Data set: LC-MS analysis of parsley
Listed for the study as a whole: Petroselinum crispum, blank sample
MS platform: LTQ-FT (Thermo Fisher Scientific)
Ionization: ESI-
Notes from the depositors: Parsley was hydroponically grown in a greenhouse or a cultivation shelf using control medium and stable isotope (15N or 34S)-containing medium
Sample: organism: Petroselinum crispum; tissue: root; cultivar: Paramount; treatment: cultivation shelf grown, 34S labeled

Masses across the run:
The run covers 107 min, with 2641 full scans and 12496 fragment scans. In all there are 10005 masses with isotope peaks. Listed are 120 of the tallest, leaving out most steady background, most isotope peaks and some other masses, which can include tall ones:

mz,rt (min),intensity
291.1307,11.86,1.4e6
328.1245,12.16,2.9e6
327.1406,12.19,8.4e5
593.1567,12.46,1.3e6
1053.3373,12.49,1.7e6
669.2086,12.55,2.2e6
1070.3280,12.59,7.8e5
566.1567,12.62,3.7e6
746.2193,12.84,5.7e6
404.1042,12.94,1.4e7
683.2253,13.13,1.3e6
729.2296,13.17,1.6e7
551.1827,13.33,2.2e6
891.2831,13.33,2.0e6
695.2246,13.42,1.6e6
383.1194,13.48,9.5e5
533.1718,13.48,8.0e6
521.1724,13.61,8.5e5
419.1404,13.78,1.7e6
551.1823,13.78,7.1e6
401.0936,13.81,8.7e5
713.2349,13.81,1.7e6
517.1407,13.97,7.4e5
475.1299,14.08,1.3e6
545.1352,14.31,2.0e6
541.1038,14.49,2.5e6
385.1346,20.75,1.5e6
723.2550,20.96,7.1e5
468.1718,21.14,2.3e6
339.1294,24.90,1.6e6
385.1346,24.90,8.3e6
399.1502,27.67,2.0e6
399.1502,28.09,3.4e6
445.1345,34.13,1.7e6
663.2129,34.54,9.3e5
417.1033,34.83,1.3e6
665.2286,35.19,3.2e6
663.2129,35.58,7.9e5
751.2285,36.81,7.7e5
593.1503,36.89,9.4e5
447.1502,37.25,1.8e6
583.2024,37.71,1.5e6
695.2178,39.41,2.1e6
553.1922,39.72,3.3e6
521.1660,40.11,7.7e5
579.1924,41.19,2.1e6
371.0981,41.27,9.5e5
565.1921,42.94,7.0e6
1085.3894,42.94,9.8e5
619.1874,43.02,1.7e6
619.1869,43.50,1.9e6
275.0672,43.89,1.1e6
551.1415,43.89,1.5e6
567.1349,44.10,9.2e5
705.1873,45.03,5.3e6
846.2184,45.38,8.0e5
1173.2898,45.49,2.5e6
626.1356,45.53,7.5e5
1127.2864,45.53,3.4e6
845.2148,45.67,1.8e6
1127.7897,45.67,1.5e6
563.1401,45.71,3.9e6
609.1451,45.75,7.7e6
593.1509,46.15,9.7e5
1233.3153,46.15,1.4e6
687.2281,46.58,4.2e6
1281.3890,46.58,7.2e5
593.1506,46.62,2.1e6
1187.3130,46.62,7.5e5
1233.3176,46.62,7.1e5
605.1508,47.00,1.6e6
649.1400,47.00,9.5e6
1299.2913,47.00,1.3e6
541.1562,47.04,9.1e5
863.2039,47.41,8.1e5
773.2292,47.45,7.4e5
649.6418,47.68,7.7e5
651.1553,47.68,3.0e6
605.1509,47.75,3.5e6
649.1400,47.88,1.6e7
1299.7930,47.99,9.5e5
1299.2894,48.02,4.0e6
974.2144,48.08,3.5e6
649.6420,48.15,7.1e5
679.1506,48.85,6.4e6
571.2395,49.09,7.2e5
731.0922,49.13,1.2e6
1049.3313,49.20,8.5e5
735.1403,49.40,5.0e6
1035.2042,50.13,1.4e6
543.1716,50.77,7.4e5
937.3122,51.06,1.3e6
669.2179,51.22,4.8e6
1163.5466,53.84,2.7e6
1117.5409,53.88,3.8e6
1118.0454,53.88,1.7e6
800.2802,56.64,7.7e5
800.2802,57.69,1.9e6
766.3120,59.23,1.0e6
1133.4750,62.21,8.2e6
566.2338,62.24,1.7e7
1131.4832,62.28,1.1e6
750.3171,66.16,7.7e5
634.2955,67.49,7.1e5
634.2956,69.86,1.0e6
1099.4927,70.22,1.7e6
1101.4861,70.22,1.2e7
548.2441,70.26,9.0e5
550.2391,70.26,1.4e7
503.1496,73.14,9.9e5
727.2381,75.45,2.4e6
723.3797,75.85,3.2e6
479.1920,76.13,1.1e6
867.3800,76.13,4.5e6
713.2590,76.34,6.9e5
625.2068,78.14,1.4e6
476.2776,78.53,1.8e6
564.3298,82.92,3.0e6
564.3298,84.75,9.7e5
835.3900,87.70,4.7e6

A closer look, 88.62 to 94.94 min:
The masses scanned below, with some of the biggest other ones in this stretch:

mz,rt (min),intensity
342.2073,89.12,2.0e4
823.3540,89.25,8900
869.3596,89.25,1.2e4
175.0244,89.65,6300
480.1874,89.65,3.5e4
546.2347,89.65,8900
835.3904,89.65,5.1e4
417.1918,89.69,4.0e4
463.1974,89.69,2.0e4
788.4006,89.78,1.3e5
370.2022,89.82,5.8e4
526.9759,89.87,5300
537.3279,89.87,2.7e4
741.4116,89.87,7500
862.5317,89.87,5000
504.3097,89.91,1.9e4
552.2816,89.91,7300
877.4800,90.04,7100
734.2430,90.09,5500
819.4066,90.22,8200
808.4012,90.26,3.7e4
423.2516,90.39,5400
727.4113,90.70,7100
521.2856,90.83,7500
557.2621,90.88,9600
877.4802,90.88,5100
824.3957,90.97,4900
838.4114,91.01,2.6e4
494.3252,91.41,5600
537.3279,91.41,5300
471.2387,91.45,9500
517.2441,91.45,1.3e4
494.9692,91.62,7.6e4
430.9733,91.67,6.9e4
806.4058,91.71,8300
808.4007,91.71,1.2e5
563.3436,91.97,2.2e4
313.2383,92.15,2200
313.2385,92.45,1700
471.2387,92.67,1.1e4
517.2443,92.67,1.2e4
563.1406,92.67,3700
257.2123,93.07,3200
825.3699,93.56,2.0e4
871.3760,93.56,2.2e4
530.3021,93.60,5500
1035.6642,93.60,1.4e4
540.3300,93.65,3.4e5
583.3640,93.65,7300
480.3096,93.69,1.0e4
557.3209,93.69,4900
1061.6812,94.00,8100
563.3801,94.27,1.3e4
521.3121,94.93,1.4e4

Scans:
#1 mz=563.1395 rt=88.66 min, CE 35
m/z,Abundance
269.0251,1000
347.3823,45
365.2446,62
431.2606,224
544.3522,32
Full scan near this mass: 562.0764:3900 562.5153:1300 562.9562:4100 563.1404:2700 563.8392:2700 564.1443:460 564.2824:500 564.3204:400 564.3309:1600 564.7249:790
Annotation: Tentative composition C26H27O14-. A better scan would help confirm this. The spectrum may be mixed.
Possible structures for C26H28O14 [M-H]- (probability): Apiin, O=c1cc(-c2ccc(O)cc2)oc2cc(OC3OC(CO)C(O)C(O)C3OC3OCC(O)(CO)C3O)cc(O)c12 (7%); O=c1cc(-c2ccc(OC3OC(CO)C(OC4OC(CO)C(O)C4O)C(O)C3O)cc2)oc2cc(O)cc(O)c12 (4%); O=c1cc(-c2ccc(O)cc2)oc2cc(OC3OC(CO)C(OC4OCC(O)(CO)C4O)C(O)C3O)cc(O)c12 (4%); lucidin 3-O-beta-primveroside, O=C1c2ccccc2C(=O)c2c1cc(OC1OC(COC3OCC(O)C(O)C3O)C(O)C(O)C1O)c(CO)c2O (3%); O=c1c(-c2ccc(O)cc2)coc2cc(OC3OC(COC4OCC(O)C(O)C4O)C(O)C(O)C3O)cc(O)c12 (3%); none of these (79%)

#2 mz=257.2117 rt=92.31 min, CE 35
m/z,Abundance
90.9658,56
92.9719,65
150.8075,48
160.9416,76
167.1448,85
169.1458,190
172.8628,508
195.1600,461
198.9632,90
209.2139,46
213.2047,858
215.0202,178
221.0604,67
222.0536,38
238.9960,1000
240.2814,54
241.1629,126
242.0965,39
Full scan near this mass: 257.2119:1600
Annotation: No confident match or formula.

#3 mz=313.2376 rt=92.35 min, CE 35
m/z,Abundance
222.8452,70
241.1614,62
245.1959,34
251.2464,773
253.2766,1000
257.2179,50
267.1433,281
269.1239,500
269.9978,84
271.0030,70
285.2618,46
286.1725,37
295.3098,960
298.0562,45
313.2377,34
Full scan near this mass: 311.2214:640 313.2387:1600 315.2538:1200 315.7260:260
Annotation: Tentative composition C18H33O4-. A better scan would help confirm this. Much of the strong signal is not assigned to this ion.

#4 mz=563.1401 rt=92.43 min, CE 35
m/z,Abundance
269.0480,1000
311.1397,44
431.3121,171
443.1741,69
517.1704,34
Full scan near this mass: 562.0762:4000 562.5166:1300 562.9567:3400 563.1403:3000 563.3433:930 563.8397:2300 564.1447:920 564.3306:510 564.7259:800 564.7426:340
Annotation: Tentative composition C26H27O14-. A better scan would help confirm this. The spectrum may be mixed.

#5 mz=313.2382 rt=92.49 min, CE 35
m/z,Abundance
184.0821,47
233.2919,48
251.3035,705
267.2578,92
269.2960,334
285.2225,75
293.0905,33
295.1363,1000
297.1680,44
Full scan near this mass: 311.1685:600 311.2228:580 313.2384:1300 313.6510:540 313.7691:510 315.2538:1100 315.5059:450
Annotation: Tentative composition C18H33O4-. Much of the strong signal is not assigned to this ion.

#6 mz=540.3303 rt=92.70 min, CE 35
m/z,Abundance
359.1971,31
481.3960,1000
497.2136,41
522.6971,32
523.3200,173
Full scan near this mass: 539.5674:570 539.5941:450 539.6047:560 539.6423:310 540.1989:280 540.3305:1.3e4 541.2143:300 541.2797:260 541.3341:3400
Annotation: Tentative composition C25H51NO9P-. Much of the strong signal is not assigned to this ion.

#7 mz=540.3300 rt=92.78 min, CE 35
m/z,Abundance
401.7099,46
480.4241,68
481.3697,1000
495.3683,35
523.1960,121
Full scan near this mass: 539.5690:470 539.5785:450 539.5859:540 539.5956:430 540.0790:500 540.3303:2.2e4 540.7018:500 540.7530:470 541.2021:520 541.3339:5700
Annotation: Tentative composition C25H51NO9P-. A better scan would help confirm this. Much of the strong signal is not assigned to this ion.

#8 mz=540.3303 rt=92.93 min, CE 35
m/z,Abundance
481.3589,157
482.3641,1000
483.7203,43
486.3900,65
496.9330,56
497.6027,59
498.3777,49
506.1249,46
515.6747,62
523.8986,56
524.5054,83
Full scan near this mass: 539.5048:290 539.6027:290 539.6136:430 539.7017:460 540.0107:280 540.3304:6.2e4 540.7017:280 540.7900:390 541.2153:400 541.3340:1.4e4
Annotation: Tentative composition C25H51NO9P-. A better scan would help confirm this. Much of the strong signal is not assigned to this ion.

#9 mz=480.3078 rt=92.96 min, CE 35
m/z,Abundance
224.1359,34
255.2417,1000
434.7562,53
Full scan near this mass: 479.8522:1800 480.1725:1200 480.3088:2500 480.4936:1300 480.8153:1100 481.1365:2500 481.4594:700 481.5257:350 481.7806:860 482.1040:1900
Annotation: Tentative composition C23H47NO7P-. A better scan would help confirm this. Much of the strong signal is not assigned to this ion. The spectrum may be mixed.

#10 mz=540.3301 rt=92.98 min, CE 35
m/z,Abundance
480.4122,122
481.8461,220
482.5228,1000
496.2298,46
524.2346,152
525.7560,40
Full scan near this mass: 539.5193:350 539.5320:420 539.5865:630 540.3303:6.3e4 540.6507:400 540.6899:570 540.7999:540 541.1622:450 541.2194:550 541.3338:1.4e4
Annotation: Tentative composition C25H51NO9P-. Much of the strong signal is not assigned to this ion.

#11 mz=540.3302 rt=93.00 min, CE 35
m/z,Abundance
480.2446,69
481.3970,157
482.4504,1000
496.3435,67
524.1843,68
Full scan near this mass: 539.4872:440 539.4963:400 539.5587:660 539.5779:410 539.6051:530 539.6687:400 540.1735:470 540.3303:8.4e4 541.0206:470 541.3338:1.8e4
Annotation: Tentative composition C25H51NO9P-. Much of the strong signal is not assigned to this ion.

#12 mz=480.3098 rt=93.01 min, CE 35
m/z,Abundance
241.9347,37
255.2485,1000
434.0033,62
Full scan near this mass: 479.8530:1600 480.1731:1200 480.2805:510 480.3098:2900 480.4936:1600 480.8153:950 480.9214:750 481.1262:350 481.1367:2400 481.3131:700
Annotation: Tentative composition C23H47NO7P-. A better scan would help confirm this. Much of the strong signal is not assigned to this ion. The spectrum may be mixed.

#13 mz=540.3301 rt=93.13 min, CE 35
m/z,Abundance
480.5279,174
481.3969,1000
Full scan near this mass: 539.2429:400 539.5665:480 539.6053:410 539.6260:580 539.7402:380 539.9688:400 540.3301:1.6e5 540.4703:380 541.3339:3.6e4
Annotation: Tentative composition C25H51NO9P-. A better scan would help confirm this. Much of the strong signal is not assigned to this ion.

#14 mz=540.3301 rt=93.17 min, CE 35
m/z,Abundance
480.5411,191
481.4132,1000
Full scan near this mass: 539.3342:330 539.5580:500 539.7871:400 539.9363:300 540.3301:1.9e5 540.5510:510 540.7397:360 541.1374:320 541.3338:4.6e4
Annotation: Tentative composition C25H51NO9P-. A better scan would help confirm this. Much of the strong signal is not assigned to this ion.

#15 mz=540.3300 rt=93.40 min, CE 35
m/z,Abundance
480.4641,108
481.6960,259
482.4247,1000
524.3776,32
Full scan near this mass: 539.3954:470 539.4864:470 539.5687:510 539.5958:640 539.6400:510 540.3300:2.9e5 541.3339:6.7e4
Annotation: Tentative composition C25H51NO9P-. A better scan would help confirm this. Much of the strong signal is not assigned to this ion.

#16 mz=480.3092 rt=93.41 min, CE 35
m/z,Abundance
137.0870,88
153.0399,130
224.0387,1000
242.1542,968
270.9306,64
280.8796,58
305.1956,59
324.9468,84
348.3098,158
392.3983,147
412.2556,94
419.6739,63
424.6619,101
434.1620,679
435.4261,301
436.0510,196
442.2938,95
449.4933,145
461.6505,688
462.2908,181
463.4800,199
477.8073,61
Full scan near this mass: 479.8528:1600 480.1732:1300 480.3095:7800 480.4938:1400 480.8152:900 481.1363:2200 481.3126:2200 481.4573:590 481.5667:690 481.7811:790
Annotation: Tentative composition C23H47NO7P-. A better scan would help confirm this. Much of the strong signal is not assigned to this ion.

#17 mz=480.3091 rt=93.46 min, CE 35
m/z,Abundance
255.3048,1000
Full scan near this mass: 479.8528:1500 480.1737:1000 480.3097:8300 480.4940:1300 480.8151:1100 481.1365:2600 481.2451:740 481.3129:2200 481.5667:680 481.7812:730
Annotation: Tentative composition C23H47NO7P-.
Peak assignments: 255.3048: C18H39-

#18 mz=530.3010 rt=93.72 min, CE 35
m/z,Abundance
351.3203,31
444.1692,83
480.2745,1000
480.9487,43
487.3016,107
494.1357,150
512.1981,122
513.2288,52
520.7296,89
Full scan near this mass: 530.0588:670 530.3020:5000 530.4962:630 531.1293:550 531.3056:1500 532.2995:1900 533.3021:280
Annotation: This mass peaks at the same time as that of scan 6, and the two masses fit one molecule, C24H50NO7P, as [M+HCOO]- there and [M+Cl]- here. Going by this scan only: Candidate ion formulas, none certain: C24H50ClNO7P-, score 0.27.

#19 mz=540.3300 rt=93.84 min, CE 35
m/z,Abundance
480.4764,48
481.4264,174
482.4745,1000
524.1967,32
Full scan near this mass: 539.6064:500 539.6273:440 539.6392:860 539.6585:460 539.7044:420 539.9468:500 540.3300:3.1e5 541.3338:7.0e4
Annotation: Tentative composition C25H51NO9P-. Another ion of the same compound would help confirm this. Much of the strong signal is not assigned to this ion.

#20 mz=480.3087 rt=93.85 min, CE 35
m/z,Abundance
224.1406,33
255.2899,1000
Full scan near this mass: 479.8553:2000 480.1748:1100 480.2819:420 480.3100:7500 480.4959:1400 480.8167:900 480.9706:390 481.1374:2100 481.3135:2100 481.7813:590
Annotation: Tentative composition C23H47NO7P-. A better scan would help confirm this. Much of the strong signal is not assigned to this ion.

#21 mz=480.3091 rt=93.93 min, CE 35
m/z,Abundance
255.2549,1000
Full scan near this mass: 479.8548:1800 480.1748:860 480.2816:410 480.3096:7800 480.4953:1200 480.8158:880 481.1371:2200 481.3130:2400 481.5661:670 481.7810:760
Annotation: Tentative composition C23H47NO7P-. A better scan would help confirm this.

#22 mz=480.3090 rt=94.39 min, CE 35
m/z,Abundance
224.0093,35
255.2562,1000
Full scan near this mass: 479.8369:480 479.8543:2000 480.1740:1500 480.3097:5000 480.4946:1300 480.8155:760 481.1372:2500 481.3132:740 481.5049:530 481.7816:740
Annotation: Tentative composition C23H47NO7P-. Another ion of the same compound would help confirm this. The spectrum may be mixed.

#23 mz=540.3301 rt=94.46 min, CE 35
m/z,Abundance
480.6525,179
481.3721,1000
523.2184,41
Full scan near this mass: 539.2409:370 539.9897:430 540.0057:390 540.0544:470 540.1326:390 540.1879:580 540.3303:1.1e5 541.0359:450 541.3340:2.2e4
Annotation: Tentative composition C25H51NO9P-. Much of the strong signal is not assigned to this ion.

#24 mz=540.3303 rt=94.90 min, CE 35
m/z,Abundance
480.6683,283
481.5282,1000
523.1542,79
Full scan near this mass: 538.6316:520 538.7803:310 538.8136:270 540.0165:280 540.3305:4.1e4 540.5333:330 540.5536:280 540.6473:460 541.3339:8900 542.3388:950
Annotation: Tentative composition C25H51NO9P-. Much of the strong signal is not assigned to this ion.

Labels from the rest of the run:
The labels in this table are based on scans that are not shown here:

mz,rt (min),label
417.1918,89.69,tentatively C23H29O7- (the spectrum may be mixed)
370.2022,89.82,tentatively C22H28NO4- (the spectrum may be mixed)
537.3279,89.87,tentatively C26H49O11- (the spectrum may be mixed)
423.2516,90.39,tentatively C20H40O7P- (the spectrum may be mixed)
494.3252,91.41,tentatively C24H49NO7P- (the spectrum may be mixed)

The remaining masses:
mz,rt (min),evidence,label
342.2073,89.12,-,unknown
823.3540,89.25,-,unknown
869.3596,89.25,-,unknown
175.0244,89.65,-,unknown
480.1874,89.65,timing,probably [M+NO3]- of the molecule that gives 417.1918 (tentatively C23H30O7)
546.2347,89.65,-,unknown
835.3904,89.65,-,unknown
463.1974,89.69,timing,probably [M+HCOO]- of the molecule that gives 417.1918 (tentatively C23H30O7)
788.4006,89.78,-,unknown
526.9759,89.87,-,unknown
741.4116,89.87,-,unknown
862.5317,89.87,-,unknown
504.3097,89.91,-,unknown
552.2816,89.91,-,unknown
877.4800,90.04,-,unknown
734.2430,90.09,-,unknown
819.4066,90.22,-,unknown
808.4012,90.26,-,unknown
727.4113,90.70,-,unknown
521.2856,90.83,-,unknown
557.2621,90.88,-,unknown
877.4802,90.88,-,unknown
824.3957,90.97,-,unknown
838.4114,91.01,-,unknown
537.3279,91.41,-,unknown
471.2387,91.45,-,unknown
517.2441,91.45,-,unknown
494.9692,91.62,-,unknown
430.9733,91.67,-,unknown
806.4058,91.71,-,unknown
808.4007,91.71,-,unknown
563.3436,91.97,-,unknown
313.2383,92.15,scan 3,tentatively C18H33O4- (the spectrum may be mixed)
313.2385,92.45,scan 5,tentatively C18H33O4- (the spectrum may be mixed)
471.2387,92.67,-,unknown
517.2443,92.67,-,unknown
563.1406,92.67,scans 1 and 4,tentatively C26H27O14- (the spectrum may be mixed)
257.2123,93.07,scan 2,unknown
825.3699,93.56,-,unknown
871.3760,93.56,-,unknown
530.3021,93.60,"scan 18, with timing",probably [M+Cl]- of the molecule that gives 540.3300 (tentatively C24H50NO7P)
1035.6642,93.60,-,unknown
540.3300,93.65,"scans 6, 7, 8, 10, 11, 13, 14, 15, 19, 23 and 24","tentatively C25H51NO9P- (the spectrum may be mixed), which with 530.3021 and 557.3209 fits [M+HCOO]- of C24H50NO7P"
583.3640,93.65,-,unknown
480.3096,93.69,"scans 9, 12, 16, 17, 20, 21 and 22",tentatively C23H47NO7P- (the spectrum may be mixed)
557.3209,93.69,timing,probably [M+NO3]- of the molecule that gives 540.3300 (tentatively C24H50NO7P)
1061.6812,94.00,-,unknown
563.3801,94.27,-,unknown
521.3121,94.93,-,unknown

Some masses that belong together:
- At 89.69 min, 3 masses probably come from one molecule, C23H30O7: 417.1918 [M-H]-, 463.1974 [M+HCOO]- and 480.1874 [M+NO3]-.
- At 93.65 min, 3 masses probably come from one molecule, C24H50NO7P: 540.3300 [M+HCOO]-, 530.3021 [M+Cl]- and 557.3209 [M+NO3]-.